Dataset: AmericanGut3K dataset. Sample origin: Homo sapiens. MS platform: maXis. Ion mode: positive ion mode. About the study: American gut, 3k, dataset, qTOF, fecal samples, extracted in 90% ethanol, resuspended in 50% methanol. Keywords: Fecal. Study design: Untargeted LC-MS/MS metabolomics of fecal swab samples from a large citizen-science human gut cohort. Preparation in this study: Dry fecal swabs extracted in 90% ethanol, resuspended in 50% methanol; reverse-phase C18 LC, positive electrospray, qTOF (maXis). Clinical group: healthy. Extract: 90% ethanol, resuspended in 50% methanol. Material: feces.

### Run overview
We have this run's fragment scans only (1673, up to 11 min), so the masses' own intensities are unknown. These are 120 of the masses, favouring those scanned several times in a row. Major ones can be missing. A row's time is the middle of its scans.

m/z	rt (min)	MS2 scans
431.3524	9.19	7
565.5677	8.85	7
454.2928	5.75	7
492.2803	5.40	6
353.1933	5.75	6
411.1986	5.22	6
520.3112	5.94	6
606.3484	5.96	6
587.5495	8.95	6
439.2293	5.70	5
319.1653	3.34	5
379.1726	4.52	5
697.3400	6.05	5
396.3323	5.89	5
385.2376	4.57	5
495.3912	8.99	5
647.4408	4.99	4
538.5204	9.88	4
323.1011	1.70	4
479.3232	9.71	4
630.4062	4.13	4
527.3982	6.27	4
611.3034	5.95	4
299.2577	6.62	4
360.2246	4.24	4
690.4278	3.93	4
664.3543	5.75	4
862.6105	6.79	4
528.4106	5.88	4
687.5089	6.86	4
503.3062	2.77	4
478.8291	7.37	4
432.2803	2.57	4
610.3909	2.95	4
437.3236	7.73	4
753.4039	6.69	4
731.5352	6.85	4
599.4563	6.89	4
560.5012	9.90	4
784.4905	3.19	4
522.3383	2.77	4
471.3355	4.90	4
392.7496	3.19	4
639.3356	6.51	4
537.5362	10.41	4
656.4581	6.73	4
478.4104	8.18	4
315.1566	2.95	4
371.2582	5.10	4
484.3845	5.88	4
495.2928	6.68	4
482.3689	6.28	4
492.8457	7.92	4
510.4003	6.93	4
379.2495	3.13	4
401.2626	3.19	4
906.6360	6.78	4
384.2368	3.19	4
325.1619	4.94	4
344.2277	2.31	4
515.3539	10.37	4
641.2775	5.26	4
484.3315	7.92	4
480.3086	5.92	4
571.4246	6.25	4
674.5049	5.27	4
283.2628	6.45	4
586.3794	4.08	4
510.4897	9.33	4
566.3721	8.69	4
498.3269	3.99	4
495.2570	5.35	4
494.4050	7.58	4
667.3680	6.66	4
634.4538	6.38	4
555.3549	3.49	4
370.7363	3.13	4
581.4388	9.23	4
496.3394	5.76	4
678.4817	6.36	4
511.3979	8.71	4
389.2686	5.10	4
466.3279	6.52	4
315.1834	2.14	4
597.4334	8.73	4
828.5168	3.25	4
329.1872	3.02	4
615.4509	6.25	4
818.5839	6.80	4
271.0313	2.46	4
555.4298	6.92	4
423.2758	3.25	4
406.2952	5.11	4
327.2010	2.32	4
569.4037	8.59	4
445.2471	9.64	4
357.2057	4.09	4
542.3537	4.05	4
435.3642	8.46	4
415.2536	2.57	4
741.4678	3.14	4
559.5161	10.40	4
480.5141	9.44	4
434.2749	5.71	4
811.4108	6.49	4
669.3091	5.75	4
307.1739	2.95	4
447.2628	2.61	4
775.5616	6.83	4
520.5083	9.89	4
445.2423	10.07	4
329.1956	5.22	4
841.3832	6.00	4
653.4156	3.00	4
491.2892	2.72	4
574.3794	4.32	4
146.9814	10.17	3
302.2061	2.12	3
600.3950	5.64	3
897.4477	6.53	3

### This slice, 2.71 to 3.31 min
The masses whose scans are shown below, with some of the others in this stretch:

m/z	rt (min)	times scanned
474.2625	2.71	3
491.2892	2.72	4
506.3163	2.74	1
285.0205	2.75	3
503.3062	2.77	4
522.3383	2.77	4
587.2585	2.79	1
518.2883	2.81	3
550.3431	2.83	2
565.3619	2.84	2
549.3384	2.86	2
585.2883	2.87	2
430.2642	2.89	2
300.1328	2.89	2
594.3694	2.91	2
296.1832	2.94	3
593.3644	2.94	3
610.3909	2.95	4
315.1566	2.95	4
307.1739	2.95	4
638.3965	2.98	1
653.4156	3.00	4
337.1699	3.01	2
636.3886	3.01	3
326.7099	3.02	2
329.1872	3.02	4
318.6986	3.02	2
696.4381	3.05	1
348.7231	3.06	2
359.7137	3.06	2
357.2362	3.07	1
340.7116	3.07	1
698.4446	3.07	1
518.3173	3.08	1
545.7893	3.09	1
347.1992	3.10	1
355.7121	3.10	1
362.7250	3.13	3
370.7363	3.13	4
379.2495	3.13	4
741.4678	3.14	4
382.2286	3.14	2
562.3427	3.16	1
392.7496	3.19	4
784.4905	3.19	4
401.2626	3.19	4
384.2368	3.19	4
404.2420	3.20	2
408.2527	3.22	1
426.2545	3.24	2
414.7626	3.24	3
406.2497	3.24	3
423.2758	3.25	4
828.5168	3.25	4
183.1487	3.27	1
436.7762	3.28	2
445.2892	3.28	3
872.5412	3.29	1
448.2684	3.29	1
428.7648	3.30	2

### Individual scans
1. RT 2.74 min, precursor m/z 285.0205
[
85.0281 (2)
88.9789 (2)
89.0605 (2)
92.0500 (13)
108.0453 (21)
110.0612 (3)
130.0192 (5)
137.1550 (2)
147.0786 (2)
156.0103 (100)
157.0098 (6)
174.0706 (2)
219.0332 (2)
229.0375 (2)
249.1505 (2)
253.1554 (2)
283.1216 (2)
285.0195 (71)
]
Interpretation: Level 2: Sulfachloropyridazine | C10H9ClN4O2S | [M+H]+ | Nc1ccc(S(=O)(=O)Nc2ccc(Cl)nn2)cc1 The spectrum does not separate it from Sulfaclozine (Nc1ccc(S(=O)(=O)Nc2cncc(Cl)n2)cc1).
Annotated peaks:
- 92.0500 C6H6N+
- 156.0103 C6H6NO2S+
- 285.0195 C10H10ClN4O2S+ precursor

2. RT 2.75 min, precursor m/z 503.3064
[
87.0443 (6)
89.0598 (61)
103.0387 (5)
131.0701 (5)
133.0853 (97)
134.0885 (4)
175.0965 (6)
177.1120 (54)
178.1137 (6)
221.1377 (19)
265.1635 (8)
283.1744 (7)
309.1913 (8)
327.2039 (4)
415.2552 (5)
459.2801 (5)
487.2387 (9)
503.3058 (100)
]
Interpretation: Formula C22H46O12, ion [M+H]+. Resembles undecaethylene glycol (OCCOCCOCCOCCOCCOCCOCCOCCOCCOCCOCCO) but not peak for peak; possibly an isomer.
Annotated peaks:
- 87.0443 C4H7O2+
- 89.0598 C4H9O2+
- 131.0701 C6H11O3+
- 133.0853 C6H13O3+
- 175.0965 C8H15O4+
- 177.1120 C8H17O4+
- 221.1377 C10H21O5+
- 265.1635 C12H25O6+
- 283.1744 C12H27O7+
- 503.3058 C22H47O12+ precursor

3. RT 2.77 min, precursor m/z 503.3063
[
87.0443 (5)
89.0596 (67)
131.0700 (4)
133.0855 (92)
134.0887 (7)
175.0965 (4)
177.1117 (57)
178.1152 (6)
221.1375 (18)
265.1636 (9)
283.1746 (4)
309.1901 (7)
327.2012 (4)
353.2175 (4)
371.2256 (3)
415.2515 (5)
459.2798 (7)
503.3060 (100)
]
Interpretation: Level 2: undecaethylene glycol | C22H46O12 | [M+H]+ | OCCOCCOCCOCCOCCOCCOCCOCCOCCOCCOCCO.
Annotated peaks:
- 87.0443 C4H7O2+
- 89.0596 C4H9O2+ (*CCOCCO)
- 131.0700 C6H11O3+
- 133.0855 C6H13O3+ (*CCOCCOCCO)
- 175.0965 C8H15O4+
- 177.1117 C8H17O4+ (*CCOCCOCCOCCO)
- 221.1375 C10H21O5+ (*CCOCCOCCOCCOCCO)
- 265.1636 C12H25O6+ (*CCOCCOCCOCCOCCOCCO)
- 283.1746 C12H27O7+ (*OCCOCCOCCOCCOCCOCCO)
- 327.2012 C14H31O8+ (*OCCOCCOCCOCCOCCOCCOCCO)
- 503.3060 C22H47O12+ precursor

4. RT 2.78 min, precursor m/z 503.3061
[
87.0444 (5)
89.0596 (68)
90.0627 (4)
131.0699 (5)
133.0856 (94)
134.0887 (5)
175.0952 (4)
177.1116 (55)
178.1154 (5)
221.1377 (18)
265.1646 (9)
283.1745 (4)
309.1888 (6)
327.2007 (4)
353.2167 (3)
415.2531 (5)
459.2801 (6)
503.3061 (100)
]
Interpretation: Putatively undecaethylene glycol (C22H46O12, [M+H]+): OCCOCCOCCOCCOCCOCCOCCOCCOCCOCCOCCO.
Annotated peaks:
- 87.0444 C4H7O2+
- 89.0596 C4H9O2+ (*CCOCCO)
- 131.0699 C6H11O3+
- 133.0856 C6H13O3+ (*CCOCCOCCO)
- 175.0952 C8H15O4+
- 177.1116 C8H17O4+ (*CCOCCOCCOCCO)
- 221.1377 C10H21O5+ (*CCOCCOCCOCCOCCO)
- 265.1646 C12H25O6+ (*CCOCCOCCOCCOCCOCCO)
- 283.1745 C12H27O7+ (*OCCOCCOCCOCCOCCOCCO)
- 327.2007 C14H31O8+ (*OCCOCCOCCOCCOCCOCCOCCO)
- 503.3061 C22H47O12+ precursor

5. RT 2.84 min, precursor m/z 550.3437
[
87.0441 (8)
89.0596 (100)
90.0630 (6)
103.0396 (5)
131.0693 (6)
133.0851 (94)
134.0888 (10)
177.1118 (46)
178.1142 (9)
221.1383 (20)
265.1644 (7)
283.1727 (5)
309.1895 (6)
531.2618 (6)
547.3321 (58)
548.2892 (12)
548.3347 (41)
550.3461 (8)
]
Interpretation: C23H52NO13+; most likely C23H48O13 as [M+NH4]+. No structure assigned.
Annotated peaks:
- 87.0441 C4H7O2+
- 89.0596 C4H9O2+
- 103.0396 C4H7O3+
- 131.0693 C6H11O3+
- 133.0851 C6H13O3+
- 177.1118 C8H17O4+
- 221.1383 C10H21O5+
- 265.1644 C12H25O6+
- 283.1727 C12H27O7+
- 550.3461 C23H52NO13+ precursor
Possible structures for C23H48O13 [M+NH4]+ (probability):
- OCCOCCOCCOCCOCCOCCOCCOCCOCCOCCOCCOCO (in silico) (0.06)
- OCCOCCOCCOCCOCCOCCOCCOCCOCCOCCOCC(O)CO (in silico) (0.05)
- not listed (0.89)

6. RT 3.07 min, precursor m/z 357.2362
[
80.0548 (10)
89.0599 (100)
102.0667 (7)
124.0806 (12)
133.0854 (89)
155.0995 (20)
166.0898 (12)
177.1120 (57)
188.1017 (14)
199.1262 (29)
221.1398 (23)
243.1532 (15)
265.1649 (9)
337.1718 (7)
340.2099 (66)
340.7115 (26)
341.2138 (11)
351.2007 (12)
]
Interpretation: Precursor loses NH3 to 340.2099. By mass alone: 89.0599 C4H9O2+. Possible markers: 89.0599 (polyethylene glycol unit). Tentative formulas, best first: C18H33N2O5+, score 0.61. Top candidate: [M+H]+ of C18H32N2O5.

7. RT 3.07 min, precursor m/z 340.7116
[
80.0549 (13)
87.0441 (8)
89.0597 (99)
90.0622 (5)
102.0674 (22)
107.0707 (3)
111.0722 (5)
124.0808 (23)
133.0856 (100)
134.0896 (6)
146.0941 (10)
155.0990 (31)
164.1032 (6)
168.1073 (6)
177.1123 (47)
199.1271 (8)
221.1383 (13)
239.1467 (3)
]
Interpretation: By mass alone: 89.0597 C4H9O2+, 87.0441 C4H7O2+. Possible markers: 89.0597 (polyethylene glycol unit).

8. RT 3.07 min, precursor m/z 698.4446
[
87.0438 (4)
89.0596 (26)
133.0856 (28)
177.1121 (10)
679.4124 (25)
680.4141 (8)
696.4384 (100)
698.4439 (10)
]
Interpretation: [M+NH4]+ of C30H62O16; best candidate, uncertain: HO-PEG15-OH, OCCOCCOCCOCCOCCOCCOCCOCCOCCOCCOCCOCCOCCOCCOCCO. The selected precursor is its M+2 isotope peak.

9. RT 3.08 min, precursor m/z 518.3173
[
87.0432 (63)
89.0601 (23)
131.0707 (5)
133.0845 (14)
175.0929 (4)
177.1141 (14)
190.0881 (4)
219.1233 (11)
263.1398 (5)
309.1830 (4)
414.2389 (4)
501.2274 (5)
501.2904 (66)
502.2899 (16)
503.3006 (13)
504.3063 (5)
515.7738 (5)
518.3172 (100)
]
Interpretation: Tentative composition C22H48NO12+. A better scan would help confirm this.
Annotated peaks:
- 87.0432 C4H7O2+
- 89.0601 C4H9O2+
- 131.0707 C6H11O3+
- 177.1141 C11H15NO+•
- 219.1233 C10H19O5+
- 501.2904 C22H45O12+
- 518.3172 C22H48NO12+ precursor
Possible structures (probability):
- NOCCOCCOCCOCCOCCOCCOCCOCCOCCOCCOCCO as [M+H]+ (0.09)
- CC(=O)OCCOCCOCCOCCOCCOCCOCCOCCOCCOCCO as [M+NH4]+ (in silico) (0.03)
- not listed (0.88)

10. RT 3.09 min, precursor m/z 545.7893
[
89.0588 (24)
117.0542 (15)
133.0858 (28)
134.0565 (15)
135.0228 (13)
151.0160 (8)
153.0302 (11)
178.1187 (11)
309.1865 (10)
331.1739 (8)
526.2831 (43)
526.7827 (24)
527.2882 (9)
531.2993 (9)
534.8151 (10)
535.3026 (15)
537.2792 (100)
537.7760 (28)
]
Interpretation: By mass alone: 117.0542 C5H9O3+, 89.0588 C4H9O2+. Possible markers: 89.0588 (polyethylene glycol unit).

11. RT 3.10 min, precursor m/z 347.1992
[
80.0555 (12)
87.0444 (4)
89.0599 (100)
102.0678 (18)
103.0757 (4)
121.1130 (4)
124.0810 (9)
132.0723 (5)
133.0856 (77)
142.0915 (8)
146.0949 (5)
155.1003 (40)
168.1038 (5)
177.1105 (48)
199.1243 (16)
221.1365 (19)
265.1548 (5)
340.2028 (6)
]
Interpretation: Reads as magnesium adduct ion (MgC18H31N2OS+).

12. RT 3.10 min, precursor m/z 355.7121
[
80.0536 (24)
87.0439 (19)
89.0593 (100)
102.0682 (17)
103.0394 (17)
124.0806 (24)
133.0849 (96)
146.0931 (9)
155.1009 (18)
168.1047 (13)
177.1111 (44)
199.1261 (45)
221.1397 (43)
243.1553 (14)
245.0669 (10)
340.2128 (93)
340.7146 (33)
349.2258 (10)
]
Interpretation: By mass alone: 103.0394 C4H7O3+, 89.0593 C4H9O2+, 87.0439 C4H7O2+. Possible markers: 89.0593 (polyethylene glycol unit).

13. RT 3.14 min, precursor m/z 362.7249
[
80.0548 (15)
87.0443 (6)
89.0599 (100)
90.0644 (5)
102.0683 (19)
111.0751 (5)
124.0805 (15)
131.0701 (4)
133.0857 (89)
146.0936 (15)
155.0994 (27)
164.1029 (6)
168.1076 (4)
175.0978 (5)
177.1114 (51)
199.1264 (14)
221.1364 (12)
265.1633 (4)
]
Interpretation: By mass alone: 89.0599 C4H9O2+, 87.0443 C4H7O2+. Possible markers: 89.0599 (polyethylene glycol unit).

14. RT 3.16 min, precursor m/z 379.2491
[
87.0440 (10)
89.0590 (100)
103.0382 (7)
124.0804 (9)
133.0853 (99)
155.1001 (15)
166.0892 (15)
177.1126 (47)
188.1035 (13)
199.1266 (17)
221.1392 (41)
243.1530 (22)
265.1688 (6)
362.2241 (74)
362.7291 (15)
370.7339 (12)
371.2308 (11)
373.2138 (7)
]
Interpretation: Tentative composition C22H35O5+. A better scan would help confirm this.
Annotated peaks:
- 87.0440 C4H7O2+
- 103.0382 C4H7O3+

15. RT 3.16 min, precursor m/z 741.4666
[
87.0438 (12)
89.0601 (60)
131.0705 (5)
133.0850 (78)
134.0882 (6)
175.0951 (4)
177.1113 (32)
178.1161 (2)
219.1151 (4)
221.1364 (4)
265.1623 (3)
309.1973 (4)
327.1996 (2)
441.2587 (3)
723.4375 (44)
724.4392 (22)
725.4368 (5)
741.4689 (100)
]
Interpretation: By mass alone: 131.0705 C6H11O3+, 89.0601 C4H9O2+, 87.0438 C4H7O2+. Possible markers: 89.0601 (polyethylene glycol unit).

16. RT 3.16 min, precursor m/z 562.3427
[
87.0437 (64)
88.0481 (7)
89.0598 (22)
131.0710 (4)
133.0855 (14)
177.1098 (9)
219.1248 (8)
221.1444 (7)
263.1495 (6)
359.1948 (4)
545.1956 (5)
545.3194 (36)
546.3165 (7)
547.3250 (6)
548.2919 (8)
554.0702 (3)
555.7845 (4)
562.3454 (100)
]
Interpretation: C24H52NO13+; most likely C24H48O13 as [M+NH4]+. No structure assigned. A better scan would help confirm this.
Annotated peaks:
- 87.0437 C4H7O2+
- 89.0598 C4H9O2+
- 133.0855 C6H13O3+
- 219.1248 C13H17NO2+•
- 263.1495 C12H23O6+
- 562.3454 C24H52NO13+ precursor
Possible structures for C24H48O13 [M+NH4]+ (probability):
- CC(=O)OCCOCCOCCOCCOCCOCCOCCOCCOCCOCCOCCO (in silico) (0.10)
- O=CCOCCOCCOCCOCCOCCOCCOCCOCCOCCOCCOCCO (0.07)
- COC(=O)CCOCCOCCOCCOCCOCCOCCOCCOCCOCCOCCO (0.04)
- not listed (0.79)

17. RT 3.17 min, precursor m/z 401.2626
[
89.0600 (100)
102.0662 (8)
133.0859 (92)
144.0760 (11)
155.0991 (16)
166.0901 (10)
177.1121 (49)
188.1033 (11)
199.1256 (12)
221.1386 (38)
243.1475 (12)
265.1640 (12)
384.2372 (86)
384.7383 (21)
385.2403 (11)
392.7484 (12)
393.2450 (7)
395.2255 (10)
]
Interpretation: Tentative formulas, best first: C20H37N2O6+, score 0.56. Assuming C20H37N2O6+: assigned product ions: 384.2372 C20H34NO6+, 265.1640 C12H25O6+, 221.1386 C10H21O5+, 177.1121 C8H17O4+, 133.0859 C6H13O3+, 89.0600 C4H9O2+.

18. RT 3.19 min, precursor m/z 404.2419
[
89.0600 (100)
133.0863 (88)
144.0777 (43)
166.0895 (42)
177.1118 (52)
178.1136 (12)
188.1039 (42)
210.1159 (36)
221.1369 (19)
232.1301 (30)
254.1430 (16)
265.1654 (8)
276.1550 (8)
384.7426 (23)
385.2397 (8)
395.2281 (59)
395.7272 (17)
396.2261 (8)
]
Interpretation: By mass alone: 133.0863 C6H13O3+, 89.0600 C4H9O2+. Possible markers: 133.0863 (polyethylene glycol unit), 89.0600 (polyethylene glycol unit).

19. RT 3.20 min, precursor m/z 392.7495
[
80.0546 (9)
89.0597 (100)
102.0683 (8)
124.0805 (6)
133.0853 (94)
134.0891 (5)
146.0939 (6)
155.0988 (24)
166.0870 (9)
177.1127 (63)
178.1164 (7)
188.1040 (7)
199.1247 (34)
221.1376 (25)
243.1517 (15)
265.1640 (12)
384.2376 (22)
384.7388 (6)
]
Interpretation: By mass alone: 166.0870 C9H12NO2+, 89.0597 C4H9O2+. Possible markers: 89.0597 (polyethylene glycol unit).

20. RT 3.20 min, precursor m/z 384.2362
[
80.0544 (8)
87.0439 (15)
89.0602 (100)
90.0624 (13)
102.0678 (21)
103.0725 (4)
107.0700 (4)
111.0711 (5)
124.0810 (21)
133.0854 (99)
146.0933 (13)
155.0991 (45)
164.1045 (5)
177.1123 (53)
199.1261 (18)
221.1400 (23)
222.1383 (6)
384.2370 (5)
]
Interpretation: Tentative composition C20H34NO6+. A better scan would help confirm this.
Annotated peaks:
- 87.0439 C4H7O2+
- 89.0602 C4H9O2+
- 133.0854 C6H13O3+
- 177.1123 C8H17O4+
- 221.1400 C13H19NO2+•
- 384.2370 C20H34NO6+ precursor

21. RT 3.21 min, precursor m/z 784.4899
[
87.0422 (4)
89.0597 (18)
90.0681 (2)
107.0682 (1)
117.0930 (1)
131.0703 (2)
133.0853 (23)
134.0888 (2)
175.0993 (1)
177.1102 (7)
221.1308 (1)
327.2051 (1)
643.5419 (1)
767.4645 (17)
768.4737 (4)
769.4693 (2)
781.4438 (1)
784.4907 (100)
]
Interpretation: Likely HO-PEG17-OH, OCCOCCOCCOCCOCCOCCOCCOCCOCCOCCOCCOCCOCCOCCOCCOCCOCCO (C34H70O18, [M+NH4]+).
Annotated peaks:
- 89.0597 C4H9O2+ (*CCOCCO)
- 131.0703 C6H11O3+
- 133.0853 C6H13O3+ (*CCOCCOCCO)
- 221.1308 C17H17+
- 767.4645 C34H71O18+
- 784.4907 C34H74NO18+ precursor
Possible structures for C34H70O18 [M+NH4]+ (probability):
- HO-PEG17-OH, OCCOCCOCCOCCOCCOCCOCCOCCOCCOCCOCCOCCOCCOCCOCCOCCOCCO (0.79)
- not listed (0.21)

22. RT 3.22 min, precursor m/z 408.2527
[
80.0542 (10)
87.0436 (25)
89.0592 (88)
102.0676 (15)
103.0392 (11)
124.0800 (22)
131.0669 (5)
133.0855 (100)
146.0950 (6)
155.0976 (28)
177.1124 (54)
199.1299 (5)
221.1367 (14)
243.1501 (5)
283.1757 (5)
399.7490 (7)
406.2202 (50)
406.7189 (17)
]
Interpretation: By mass alone: 103.0392 C4H7O3+, 89.0592 C4H9O2+, 87.0436 C4H7O2+. Possible markers: 89.0592 (polyethylene glycol unit).

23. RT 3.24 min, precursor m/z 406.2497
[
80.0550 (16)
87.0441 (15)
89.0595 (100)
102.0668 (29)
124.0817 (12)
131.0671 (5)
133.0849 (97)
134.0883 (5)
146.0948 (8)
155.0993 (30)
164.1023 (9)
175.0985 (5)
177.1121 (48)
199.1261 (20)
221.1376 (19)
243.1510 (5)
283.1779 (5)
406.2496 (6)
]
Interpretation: By mass alone: 89.0595 C4H9O2+, 87.0441 C4H7O2+. Possible markers: 89.0595 (polyethylene glycol unit).

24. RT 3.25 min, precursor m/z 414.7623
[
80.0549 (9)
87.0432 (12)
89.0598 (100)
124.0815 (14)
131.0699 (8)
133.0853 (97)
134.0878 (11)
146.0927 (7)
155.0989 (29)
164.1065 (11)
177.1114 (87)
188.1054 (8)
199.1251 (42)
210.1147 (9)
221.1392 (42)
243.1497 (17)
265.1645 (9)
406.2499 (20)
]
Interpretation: By mass alone: 89.0598 C4H9O2+, 87.0432 C4H7O2+. Possible markers: 89.0598 (polyethylene glycol unit).

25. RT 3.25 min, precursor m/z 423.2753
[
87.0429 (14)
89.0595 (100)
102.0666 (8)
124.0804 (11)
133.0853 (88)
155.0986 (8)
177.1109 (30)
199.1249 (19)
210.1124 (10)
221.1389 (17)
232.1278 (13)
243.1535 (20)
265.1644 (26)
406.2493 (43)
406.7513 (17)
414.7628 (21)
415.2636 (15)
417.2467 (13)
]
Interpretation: Precursor loses NH3 to 406.2493. By mass alone: 89.0595 C4H9O2+, 87.0429 C4H7O2+. Possible markers: 89.0595 (polyethylene glycol unit).

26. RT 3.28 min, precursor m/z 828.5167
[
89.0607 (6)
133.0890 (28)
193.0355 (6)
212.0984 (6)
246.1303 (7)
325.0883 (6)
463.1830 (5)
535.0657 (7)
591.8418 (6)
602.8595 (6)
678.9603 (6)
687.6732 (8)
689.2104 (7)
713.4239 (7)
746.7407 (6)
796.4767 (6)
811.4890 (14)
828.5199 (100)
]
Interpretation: Tentative composition C36H78NO19+. A better scan would help confirm this.

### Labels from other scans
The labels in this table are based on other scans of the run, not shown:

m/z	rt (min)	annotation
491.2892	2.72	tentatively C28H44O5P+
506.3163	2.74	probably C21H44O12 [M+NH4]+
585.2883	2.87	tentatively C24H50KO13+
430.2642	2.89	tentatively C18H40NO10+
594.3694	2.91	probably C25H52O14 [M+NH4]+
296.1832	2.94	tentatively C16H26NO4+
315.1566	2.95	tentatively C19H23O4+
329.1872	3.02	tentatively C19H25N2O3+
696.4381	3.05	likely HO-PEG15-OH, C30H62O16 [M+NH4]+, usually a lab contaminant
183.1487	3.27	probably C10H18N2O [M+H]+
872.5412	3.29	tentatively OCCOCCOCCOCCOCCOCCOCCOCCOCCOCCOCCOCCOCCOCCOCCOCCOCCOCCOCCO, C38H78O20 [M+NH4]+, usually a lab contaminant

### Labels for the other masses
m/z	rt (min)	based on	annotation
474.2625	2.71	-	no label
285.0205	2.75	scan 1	putatively Sulfachloropyridazine or an isomer, C10H9ClN4O2S [M+H]+, often an added standard
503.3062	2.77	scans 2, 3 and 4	putatively undecaethylene glycol, C22H46O12 [M+H]+, usually a lab contaminant
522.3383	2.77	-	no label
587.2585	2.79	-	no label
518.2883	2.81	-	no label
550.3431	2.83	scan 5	probably C23H48O13 [M+NH4]+
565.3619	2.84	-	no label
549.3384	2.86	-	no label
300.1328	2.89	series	probably an ethoxylated polymer, in a series 44.026 Da apart in neutral mass
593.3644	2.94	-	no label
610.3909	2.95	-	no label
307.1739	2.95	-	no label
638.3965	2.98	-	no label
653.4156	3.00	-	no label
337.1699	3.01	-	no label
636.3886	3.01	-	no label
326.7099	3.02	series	probably an ethoxylated polymer, in a series 44.026 Da apart in neutral mass
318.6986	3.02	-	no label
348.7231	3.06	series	probably an ethoxylated polymer, in a series 44.026 Da apart in neutral mass
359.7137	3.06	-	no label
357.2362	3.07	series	probably an ethoxylated polymer, in a series 44.026 Da apart in neutral mass
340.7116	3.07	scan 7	no label
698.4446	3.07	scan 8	perhaps an isotope peak of C30H66NO16+
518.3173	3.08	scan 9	tentatively C22H48NO12+
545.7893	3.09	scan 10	no label
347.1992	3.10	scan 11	probably a magnesium adduct ion
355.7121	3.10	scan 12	no label
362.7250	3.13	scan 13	no label
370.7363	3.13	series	probably an ethoxylated polymer, in a series 44.026 Da apart in neutral mass
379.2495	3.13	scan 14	tentatively C22H35O5+, in a PEG-type series, so probably a contaminant
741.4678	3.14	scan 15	no label
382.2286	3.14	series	probably an ethoxylated polymer, in a series 44.026 Da apart in neutral mass
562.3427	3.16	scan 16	probably C24H48O13 [M+NH4]+
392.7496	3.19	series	probably an ethoxylated polymer, in a series 44.026 Da apart in neutral mass
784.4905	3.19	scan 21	likely HO-PEG17-OH, C34H70O18 [M+NH4]+, usually a lab contaminant
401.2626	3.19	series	probably an ethoxylated polymer, in a series 44.026 Da apart in neutral mass
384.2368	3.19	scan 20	tentatively C20H34NO6+
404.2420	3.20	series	probably an ethoxylated polymer, in a series 44.026 Da apart in neutral mass
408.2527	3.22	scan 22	no label
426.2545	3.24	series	probably an ethoxylated polymer, in a series 44.026 Da apart in neutral mass
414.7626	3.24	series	probably an ethoxylated polymer, in a series 44.026 Da apart in neutral mass
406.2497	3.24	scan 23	no label
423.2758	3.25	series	probably an ethoxylated polymer, in a series 44.026 Da apart in neutral mass
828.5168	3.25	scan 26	tentatively C36H78NO19+, in a PEG-type series, so probably a contaminant
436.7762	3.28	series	probably an ethoxylated polymer, in a series 44.026 Da apart in neutral mass
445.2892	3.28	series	probably an ethoxylated polymer, in a series 44.026 Da apart in neutral mass
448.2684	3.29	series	probably an ethoxylated polymer, in a series 44.026 Da apart in neutral mass
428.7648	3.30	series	probably an ethoxylated polymer, in a series 44.026 Da apart in neutral mass